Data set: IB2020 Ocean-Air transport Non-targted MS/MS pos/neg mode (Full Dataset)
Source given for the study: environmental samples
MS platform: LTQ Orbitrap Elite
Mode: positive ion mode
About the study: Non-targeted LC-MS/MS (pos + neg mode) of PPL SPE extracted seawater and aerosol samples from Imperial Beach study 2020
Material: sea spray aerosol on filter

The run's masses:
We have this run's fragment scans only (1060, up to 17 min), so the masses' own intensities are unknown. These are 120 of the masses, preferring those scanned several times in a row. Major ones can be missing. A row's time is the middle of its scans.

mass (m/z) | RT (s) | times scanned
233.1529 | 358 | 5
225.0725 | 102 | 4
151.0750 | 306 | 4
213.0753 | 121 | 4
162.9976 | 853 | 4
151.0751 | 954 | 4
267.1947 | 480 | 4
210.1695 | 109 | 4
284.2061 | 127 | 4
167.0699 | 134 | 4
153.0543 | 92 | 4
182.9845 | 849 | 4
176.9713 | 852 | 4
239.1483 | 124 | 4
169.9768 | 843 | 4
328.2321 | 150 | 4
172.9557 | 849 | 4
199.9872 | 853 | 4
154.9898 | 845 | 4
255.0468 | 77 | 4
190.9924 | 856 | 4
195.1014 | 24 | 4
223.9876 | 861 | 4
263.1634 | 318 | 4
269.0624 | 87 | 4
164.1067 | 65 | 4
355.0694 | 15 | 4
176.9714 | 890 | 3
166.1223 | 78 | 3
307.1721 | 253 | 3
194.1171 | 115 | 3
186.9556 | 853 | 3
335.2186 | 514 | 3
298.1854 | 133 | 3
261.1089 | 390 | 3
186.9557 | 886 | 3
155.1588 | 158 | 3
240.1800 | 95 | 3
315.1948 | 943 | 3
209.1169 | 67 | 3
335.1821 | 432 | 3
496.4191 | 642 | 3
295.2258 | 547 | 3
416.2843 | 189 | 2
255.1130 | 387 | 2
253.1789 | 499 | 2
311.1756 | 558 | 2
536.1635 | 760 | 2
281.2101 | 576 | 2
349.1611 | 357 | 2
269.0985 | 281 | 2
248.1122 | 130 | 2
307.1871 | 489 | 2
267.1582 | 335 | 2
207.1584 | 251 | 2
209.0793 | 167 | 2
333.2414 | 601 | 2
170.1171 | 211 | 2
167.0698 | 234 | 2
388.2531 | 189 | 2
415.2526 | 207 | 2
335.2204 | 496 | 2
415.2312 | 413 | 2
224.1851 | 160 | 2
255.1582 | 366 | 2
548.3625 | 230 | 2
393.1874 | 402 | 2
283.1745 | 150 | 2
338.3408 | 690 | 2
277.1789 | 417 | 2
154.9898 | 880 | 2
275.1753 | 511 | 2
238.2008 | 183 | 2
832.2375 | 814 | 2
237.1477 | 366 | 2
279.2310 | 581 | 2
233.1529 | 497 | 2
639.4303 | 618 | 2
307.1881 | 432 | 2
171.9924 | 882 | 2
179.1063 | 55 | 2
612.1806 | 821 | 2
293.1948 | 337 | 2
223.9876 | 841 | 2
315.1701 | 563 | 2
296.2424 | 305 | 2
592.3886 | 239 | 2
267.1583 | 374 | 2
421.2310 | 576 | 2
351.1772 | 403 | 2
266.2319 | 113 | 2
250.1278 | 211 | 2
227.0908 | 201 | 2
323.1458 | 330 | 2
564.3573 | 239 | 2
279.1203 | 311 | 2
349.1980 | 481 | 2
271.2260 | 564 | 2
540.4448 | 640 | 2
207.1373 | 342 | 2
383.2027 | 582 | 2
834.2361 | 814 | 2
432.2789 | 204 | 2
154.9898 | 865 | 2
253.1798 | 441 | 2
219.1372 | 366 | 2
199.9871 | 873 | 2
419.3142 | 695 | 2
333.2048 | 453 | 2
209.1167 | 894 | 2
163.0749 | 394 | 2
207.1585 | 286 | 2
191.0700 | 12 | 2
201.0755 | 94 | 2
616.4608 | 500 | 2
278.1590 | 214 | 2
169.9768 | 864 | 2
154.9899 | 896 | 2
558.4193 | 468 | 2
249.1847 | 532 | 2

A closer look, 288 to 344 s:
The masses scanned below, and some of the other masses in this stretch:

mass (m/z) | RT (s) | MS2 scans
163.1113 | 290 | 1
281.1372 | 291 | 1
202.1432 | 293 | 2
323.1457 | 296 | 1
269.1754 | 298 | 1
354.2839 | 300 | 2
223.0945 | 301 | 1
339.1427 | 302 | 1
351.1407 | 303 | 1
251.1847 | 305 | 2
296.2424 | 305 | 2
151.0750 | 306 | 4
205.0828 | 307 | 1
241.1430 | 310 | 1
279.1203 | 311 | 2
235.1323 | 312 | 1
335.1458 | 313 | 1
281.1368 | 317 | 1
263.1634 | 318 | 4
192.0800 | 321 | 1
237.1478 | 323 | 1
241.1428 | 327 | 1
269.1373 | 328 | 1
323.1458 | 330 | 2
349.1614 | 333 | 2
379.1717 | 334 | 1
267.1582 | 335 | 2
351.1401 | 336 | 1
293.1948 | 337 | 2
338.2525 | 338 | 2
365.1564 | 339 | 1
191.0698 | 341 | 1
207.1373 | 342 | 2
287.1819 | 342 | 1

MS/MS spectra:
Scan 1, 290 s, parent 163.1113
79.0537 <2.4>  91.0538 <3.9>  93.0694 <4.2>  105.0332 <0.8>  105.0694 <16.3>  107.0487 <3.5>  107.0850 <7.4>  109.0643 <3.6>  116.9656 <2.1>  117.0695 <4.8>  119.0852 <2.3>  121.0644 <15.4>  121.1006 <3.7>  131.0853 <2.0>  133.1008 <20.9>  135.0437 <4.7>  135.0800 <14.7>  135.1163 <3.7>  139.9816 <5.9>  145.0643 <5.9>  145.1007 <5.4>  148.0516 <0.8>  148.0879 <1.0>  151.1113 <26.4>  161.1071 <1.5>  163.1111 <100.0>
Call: Ion formula C11H15O+; adduct and structure open.
Peak formulas, by exact mass: 79.0537: C6H7+ loss of C5H8O; 91.0538: C7H7+ loss of C4H8O; 93.0694: C7H9+ loss of C4H6O; 105.0694: C8H9+ loss of C3H6O; 107.0487: C7H7O+ loss of C4H8; 107.0850: C8H11+ loss of C3H4O; 109.0643: C7H9O+ loss of C4H6; 117.0695: C9H9+ loss of C2H6O; 119.0852: C9H11+ loss of C2H4O; 121.0644: C8H9O+ loss of C3H6; 121.1006: C9H13+ loss of C2H2O; 131.0853: C10H11+ loss of CH4O; 133.1008: C10H13+ loss of CH2O; 135.0800: C9H11O+ loss of C2H4; 135.1163: C10H15+ loss of CO; 145.1007: C11H13+ loss of H2O; 163.1111: precursor

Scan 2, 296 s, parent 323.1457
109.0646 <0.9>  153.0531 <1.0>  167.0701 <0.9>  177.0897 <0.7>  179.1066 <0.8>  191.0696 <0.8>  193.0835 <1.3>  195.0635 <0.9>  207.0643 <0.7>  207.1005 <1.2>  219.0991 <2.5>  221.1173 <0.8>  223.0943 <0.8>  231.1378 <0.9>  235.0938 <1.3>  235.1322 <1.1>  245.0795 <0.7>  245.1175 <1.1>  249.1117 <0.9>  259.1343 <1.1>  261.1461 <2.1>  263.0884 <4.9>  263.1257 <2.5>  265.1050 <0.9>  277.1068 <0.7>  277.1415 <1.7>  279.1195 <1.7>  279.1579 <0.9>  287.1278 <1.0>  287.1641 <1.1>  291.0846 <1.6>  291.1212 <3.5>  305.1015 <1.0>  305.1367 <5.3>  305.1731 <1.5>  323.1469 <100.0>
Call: Best ion formula, uncertain: C15H24NaO6+. This scan alone may not settle the call.

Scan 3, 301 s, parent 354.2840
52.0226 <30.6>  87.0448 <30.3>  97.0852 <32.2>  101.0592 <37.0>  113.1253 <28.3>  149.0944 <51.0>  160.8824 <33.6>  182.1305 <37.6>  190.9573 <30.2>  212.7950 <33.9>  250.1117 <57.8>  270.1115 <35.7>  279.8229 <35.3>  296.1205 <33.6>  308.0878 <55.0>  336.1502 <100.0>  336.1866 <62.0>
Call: Ion formula C17H40NO6+; adduct and structure open. This scan alone may not settle the call.

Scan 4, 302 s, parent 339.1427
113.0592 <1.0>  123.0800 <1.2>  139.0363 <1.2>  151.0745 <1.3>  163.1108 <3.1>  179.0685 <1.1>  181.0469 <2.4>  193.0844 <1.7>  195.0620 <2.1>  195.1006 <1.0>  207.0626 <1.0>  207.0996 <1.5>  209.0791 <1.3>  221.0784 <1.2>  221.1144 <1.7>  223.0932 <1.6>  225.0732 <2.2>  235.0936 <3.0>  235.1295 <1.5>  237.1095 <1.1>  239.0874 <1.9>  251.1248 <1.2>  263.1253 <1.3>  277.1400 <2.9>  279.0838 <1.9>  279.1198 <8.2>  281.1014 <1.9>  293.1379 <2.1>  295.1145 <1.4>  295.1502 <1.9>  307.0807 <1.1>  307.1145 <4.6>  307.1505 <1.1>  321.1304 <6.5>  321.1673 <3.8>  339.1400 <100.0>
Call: Losses from the precursor: CH2O2 to 293.1379, C5H8O4 to 207.0996, C6H10O4 to 193.0844, C6H8O6 to 163.1108. Low-mass fragments fit 163.1108 C11H15O+, 123.0800 C8H11O+, 113.0592 C6H9O2+. Formula: undetermined. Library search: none.

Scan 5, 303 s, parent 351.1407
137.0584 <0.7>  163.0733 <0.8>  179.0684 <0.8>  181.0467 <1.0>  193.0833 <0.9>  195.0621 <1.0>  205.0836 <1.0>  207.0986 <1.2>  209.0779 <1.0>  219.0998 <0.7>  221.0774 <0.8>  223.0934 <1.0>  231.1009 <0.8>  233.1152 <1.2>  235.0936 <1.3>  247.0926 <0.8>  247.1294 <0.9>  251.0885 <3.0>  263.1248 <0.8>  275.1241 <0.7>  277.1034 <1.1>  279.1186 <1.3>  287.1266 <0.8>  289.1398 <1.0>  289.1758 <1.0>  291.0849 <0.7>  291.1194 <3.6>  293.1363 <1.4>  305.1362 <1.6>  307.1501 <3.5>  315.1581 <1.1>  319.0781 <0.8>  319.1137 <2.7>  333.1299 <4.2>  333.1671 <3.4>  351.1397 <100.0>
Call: Likely formula C16H24O7 ([M+Na]+, ion C16H24NaO7+).
Peak formulas, by exact mass: 137.0584: C8H9O2+; 163.0733: C8H12NaO2+; 181.0467: C7H10NaO4+; 193.0833: C9H14NaO3+; 195.0621: C8H12NaO4+; 205.0836: C10H14NaO3+; 207.0986: C10H16NaO3+; 209.0779: C9H14NaO4+; 219.0998: C13H15O3+; 221.0774: C10H14NaO4+; 223.0934: C10H16NaO4+; 231.1009: C14H15O3+; 235.0936: C11H16NaO4+; 247.0926: C12H16NaO4+; 247.1294: C13H20NaO3+; 251.0885: C11H16NaO5+; 263.1248: C13H20NaO4+ loss of C3H4O3; 275.1241: C14H20NaO4+ loss of C2H4O3; 277.1034: C13H18NaO5+ loss of C3H6O2; 279.1186: C13H20NaO5+ loss of C3H4O2; 289.1398: C15H22NaO4+ loss of CH2O3; 291.1194: C14H20NaO5+ loss of C2H4O2; 293.1363: C16H21O5+; 307.1501: C15H24NaO5+ loss of CO2; 319.1137: C15H20NaO6+ loss of CH4O; 333.1299: C16H22NaO6+ loss of H2O; 351.1397: precursor

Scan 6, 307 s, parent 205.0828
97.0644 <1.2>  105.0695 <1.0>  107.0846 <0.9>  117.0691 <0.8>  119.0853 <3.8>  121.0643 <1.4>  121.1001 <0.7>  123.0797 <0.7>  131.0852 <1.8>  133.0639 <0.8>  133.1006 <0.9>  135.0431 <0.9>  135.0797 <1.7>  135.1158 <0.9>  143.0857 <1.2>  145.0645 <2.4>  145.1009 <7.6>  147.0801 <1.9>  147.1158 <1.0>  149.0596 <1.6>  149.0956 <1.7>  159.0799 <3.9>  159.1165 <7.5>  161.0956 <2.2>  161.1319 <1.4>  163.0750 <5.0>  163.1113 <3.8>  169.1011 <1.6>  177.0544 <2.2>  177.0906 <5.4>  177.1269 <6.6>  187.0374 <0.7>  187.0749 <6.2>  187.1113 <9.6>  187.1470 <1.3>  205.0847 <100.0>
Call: Low-mass fragments fit 149.0956 C10H13O+, 135.0797 C9H11O+, 133.1006 C10H13+, 133.0639 C9H9O+, 123.0797 C8H11O+, 121.0643 C8H9O+, 119.0853 C9H11+, 107.0846 C8H11+, 105.0695 C8H9+, 97.0644 C6H9O+. Formula: undetermined. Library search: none.

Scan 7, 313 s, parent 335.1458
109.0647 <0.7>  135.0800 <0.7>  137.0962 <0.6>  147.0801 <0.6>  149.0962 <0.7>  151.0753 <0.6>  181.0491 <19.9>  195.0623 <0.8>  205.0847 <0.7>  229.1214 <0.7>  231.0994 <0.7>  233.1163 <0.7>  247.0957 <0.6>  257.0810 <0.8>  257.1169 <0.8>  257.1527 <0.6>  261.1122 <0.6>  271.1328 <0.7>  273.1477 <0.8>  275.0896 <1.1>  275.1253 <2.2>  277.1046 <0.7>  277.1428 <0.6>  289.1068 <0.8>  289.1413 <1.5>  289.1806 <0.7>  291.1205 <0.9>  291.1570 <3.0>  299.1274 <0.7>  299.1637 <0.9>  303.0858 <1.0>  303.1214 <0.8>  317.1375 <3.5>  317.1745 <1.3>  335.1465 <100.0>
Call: Likely formula C16H24O6 ([M+Na]+, ion C16H24NaO6+).
Peak formulas, by exact mass: 181.0491: C9H9O4+; 275.1253: C14H20NaO4+ loss of C2H4O2; 335.1465: precursor

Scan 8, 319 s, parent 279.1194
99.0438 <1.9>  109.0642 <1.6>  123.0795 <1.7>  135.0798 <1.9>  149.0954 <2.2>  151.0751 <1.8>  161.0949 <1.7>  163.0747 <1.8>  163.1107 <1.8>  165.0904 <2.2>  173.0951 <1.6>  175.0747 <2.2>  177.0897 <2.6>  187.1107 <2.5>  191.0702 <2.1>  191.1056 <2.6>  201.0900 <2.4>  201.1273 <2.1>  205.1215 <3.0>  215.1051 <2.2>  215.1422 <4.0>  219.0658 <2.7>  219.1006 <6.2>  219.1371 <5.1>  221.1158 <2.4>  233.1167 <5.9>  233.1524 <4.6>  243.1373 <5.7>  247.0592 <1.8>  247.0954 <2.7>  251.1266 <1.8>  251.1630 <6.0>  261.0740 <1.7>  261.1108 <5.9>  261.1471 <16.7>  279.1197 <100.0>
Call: Ion formula C13H20NaO5+; adduct and structure open. Another ion of the same compound would help confirm this.

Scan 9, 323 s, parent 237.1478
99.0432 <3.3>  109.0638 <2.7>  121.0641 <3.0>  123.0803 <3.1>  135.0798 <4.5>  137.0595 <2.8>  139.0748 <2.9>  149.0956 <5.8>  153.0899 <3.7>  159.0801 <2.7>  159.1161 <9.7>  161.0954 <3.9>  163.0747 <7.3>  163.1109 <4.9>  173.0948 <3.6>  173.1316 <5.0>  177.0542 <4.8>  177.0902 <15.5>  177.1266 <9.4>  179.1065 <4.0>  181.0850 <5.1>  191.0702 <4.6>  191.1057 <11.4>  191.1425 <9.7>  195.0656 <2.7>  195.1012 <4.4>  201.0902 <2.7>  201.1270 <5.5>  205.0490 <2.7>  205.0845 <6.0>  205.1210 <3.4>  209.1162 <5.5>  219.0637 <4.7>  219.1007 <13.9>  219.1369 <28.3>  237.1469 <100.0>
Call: Likely formula C14H20O3 ([M+H]+, ion C14H21O3+).
Peak formulas, by exact mass: 99.0432: C5H7O2+; 109.0638: C7H9O+; 121.0641: C8H9O+; 123.0803: C8H11O+; 135.0798: C9H11O+; 137.0595: C8H9O2+; 139.0748: C8H11O2+ loss of C6H10O; 149.0956: C10H13O+ loss of C4H8O2; 153.0899: C9H13O2+ loss of C5H8O; 159.0801: C11H11O+; 159.1161: C12H15+ loss of C2H6O3; 161.0954: C11H13O+ loss of C3H8O2; 163.0747: C10H11O2+ loss of C4H10O; 163.1109: C11H15O+ loss of C3H6O2; 173.0948: C12H13O+; 173.1316: C13H17+ loss of CH2O2 + H2O; 177.0902: C11H13O2+ loss of C3H8O; 177.1266: C12H17O+ loss of C2H4O2; 179.1065: C11H15O2+ loss of C3H6O; 181.0850: C10H13O3+ loss of C4H8; 191.1057: C12H15O2+ loss of C2H6O; 191.1425: C13H19O+ loss of CH2O2; 195.1012: C11H15O3+ loss of C3H6; 201.1270: C14H17O+ loss of 2 H2O; 205.1210: C13H17O2+ loss of CH4O; 209.1162: C12H17O3+ loss of C2H4; 219.1369: C14H19O2+ loss of H2O; 237.1469: precursor

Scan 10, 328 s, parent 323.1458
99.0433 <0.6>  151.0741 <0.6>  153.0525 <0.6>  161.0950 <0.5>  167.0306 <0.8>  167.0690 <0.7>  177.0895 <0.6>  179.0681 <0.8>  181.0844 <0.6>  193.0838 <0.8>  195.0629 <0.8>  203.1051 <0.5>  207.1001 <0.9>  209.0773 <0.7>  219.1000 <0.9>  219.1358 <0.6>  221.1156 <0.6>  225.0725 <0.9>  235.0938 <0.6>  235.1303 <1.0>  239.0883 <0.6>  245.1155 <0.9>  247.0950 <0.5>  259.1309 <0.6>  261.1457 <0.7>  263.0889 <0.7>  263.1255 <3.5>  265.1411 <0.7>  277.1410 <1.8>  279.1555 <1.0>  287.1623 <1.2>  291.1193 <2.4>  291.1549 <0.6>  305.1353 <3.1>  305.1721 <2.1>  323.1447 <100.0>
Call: Likely formula C15H24O6 ([M+Na]+, ion C15H24NaO6+). This scan alone may not settle the call.
Peak formulas, by exact mass: 99.0433: C5H7O2+; 151.0741: C9H11O2+; 153.0525: C6H10NaO3+; 161.0950: C11H13O+; 167.0306: C6H8NaO4+; 167.0690: C9H11O3+; 177.0895: C11H13O2+; 179.0681: C8H12NaO3+; 181.0844: C10H13O3+; 195.0629: C8H12NaO4+; 203.1051: C13H15O2+; 207.1001: C12H15O3+; 209.0773: C9H14NaO4+; 219.1000: C13H15O3+; 221.1156: C13H17O3+; 225.0725: C9H14NaO5+ loss of C6H10O; 235.0938: C11H16NaO4+ loss of C4H8O2; 235.1303: C12H20NaO3+ loss of C3H4O3; 239.0883: C10H16NaO5+ loss of C5H8O; 245.1155: C15H17O3+; 261.1457: C14H22NaO3+ loss of CH2O3; 263.0889: C12H16NaO5+ loss of C3H8O; 277.1410: C14H22NaO4+ loss of CH2O2; 279.1555: C14H24NaO4+ loss of CO2; 291.1193: C14H20NaO5+ loss of CH4O; 305.1353: C15H22NaO5+ loss of H2O; 323.1447: precursor

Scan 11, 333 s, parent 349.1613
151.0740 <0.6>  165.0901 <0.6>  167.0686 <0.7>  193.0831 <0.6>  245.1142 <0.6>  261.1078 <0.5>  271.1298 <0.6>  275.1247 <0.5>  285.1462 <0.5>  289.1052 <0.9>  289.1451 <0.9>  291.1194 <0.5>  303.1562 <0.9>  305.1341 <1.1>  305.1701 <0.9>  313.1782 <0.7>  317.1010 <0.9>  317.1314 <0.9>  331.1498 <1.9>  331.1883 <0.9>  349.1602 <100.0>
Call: Likely formula C17H26O6 ([M+Na]+, ion C17H26NaO6+).
Peak formulas, by exact mass: 151.0740: C9H11O2+; 165.0901: C10H13O2+; 193.0831: C9H14NaO3+; 245.1142: C13H18NaO3+; 261.1078: C13H18NaO4+ loss of C4H8O2; 271.1298: C15H20NaO3+ loss of C2H6O3; 275.1247: C14H20NaO4+ loss of C3H6O2; 291.1194: C14H20NaO5+ loss of C3H6O; 303.1562: C16H24NaO4+ loss of CH2O2; 305.1341: C15H22NaO5+ loss of C2H4O; 331.1498: C17H24NaO5+ loss of H2O; 349.1602: precursor

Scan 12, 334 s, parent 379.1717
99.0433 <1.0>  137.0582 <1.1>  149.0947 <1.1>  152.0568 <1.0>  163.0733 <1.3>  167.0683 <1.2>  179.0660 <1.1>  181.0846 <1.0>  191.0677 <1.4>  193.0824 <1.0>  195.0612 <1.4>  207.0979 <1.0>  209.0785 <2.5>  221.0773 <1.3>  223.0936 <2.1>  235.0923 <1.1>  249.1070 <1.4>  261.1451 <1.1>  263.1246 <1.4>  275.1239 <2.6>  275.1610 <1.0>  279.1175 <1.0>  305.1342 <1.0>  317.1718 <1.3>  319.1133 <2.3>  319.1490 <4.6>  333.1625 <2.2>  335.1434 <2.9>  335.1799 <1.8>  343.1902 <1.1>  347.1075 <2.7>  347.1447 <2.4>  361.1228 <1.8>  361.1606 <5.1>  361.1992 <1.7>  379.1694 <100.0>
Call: Likely formula C18H28O7 ([M+Na]+, ion C18H28NaO7+).
Peak formulas, by exact mass: 99.0433: C5H7O2+; 137.0582: C8H9O2+; 149.0947: C10H13O+; 163.0733: C8H12NaO2+; 181.0846: C10H13O3+; 191.0677: C9H12NaO3+; 193.0824: C9H14NaO3+; 195.0612: C8H12NaO4+; 207.0979: C10H16NaO3+; 209.0785: C9H14NaO4+; 221.0773: C10H14NaO4+; 223.0936: C10H16NaO4+; 235.0923: C11H16NaO4+; 261.1451: C14H22NaO3+; 263.1246: C13H20NaO4+; 275.1239: C14H20NaO4+; 275.1610: C15H24NaO3+; 305.1342: C15H22NaO5+ loss of C3H6O2; 317.1718: C17H26NaO4+ loss of CH2O3; 319.1133: C15H20NaO6+ loss of C3H8O; 347.1447: C17H24NaO6+ loss of CH4O; 361.1606: C18H26NaO6+ loss of H2O; 379.1694: precursor

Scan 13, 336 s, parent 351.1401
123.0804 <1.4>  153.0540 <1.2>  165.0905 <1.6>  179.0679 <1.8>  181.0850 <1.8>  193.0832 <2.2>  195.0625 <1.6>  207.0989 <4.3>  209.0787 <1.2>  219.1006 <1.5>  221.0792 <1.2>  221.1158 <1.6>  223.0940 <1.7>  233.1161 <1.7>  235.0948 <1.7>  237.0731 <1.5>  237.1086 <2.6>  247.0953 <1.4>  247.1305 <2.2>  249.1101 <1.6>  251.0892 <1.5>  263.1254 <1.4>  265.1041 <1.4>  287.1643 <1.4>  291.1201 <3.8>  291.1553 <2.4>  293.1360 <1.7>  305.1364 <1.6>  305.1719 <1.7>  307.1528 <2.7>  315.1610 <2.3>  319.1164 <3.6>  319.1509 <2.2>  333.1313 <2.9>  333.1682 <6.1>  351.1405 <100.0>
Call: Likely formula C16H24O7 ([M+Na]+, ion C16H24NaO7+).
Peak formulas, by exact mass: 123.0804: C8H11O+; 153.0540: C8H9O3+; 165.0905: C10H13O2+; 179.0679: C8H12NaO3+; 181.0850: C10H13O3+; 193.0832: C9H14NaO3+; 195.0625: C8H12NaO4+; 207.0989: C10H16NaO3+; 219.1006: C13H15O3+; 221.0792: C12H13O4+; 221.1158: C13H17O3+; 223.0940: C10H16NaO4+; 233.1161: C14H17O3+; 235.0948: C13H15O4+; 237.0731: C10H14NaO5+; 237.1086: C11H18NaO4+; 247.0953: C14H15O4+; 247.1305: C13H20NaO3+; 263.1254: C13H20NaO4+ loss of C3H4O3; 265.1041: C12H18NaO5+ loss of C4H6O2; 291.1201: C14H20NaO5+ loss of C2H4O2; 351.1405: precursor

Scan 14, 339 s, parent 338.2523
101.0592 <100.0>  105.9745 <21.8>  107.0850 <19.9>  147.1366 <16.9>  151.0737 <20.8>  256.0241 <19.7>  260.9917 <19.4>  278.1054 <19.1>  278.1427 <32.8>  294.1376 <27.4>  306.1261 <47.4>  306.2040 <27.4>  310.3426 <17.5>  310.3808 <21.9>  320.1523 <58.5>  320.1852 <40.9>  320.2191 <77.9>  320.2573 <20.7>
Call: Best ion formula, uncertain: C16H36NO6+. Another ion of the same compound would help confirm this.

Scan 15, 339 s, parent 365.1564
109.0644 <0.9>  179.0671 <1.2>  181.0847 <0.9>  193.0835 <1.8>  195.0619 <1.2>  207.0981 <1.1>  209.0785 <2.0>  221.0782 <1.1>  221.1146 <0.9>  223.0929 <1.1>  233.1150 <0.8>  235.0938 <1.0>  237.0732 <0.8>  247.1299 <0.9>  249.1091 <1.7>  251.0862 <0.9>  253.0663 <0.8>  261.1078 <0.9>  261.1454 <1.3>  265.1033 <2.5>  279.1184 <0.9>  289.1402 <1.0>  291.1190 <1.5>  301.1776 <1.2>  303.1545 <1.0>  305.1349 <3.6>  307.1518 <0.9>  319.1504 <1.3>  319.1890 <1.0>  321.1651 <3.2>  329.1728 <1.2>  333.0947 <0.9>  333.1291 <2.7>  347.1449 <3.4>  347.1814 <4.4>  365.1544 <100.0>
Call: Likely formula C17H26O7 ([M+Na]+, ion C17H26NaO7+).
Peak formulas, by exact mass: 109.0644: C7H9O+; 179.0671: C8H12NaO3+; 181.0847: C10H13O3+; 193.0835: C9H14NaO3+; 195.0619: C8H12NaO4+; 207.0981: C10H16NaO3+; 209.0785: C9H14NaO4+; 221.0782: C10H14NaO4+; 221.1146: C11H18NaO3+; 223.0929: C10H16NaO4+; 235.0938: C11H16NaO4+; 237.0732: C10H14NaO5+; 247.1299: C13H20NaO3+; 249.1091: C12H18NaO4+; 253.0663: C10H14NaO6+; 261.1078: C13H18NaO4+; 261.1454: C14H22NaO3+; 265.1033: C12H18NaO5+; 279.1184: C13H20NaO5+ loss of C4H6O2; 289.1402: C15H22NaO4+ loss of C2H4O3; 291.1190: C14H20NaO5+ loss of C3H6O2; 305.1349: C15H22NaO5+ loss of C2H4O2; 319.1504: C16H24NaO5+ loss of CH2O2; 321.1651: C16H26NaO5+ loss of CO2; 333.1291: C16H22NaO6+ loss of CH4O; 347.1449: C17H24NaO6+ loss of H2O; 365.1544: precursor

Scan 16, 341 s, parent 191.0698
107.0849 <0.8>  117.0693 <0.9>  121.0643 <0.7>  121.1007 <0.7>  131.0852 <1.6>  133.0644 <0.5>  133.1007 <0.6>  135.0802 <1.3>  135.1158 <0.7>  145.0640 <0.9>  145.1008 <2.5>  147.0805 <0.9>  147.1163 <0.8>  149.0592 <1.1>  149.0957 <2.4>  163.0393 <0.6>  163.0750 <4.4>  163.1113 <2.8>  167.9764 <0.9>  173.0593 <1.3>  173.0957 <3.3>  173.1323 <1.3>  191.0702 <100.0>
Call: Best ion formula, uncertain: C11H11O3+.

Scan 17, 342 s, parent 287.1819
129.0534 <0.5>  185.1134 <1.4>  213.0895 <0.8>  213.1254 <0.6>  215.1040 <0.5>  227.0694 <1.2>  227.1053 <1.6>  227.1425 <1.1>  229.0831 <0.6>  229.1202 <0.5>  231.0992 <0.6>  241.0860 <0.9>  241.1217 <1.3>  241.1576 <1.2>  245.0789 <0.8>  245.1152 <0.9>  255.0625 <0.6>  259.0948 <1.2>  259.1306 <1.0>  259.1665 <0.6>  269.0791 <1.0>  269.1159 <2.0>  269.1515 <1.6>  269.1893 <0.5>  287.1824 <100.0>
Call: Best ion formula, uncertain: C13H28NaO5+. Another ion of the same compound would help confirm this.

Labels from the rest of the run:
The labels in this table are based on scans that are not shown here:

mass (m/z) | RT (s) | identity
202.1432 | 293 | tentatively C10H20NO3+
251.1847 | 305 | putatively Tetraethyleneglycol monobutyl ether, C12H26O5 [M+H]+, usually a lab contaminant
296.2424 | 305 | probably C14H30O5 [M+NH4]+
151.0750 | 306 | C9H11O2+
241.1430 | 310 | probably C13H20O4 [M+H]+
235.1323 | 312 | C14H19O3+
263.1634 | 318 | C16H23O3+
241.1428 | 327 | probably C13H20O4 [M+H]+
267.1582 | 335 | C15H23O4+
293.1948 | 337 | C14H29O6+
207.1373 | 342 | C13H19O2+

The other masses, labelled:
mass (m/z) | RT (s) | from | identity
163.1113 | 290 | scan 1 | C11H15O+
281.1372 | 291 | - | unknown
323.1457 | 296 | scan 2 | tentatively C15H24NaO6+
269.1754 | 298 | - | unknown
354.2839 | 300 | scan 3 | probably C17H40NO6+
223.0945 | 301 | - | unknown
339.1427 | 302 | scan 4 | unknown
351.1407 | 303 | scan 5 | probably C16H24O7 [M+Na]+
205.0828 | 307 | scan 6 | unknown
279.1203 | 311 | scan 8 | probably C13H20NaO5+
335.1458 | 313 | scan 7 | probably C16H24O6 [M+Na]+
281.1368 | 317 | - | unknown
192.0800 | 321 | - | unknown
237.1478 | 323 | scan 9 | probably C14H20O3 [M+H]+
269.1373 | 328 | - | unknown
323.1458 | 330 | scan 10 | probably C15H24O6 [M+Na]+
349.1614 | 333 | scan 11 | probably C17H26O6 [M+Na]+
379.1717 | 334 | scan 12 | probably C18H28O7 [M+Na]+
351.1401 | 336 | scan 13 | probably C16H24O7 [M+Na]+
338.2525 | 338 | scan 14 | tentatively C16H36NO6+
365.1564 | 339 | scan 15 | probably C17H26O7 [M+Na]+
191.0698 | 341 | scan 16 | tentatively C11H11O3+
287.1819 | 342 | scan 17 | tentatively C13H28NaO5+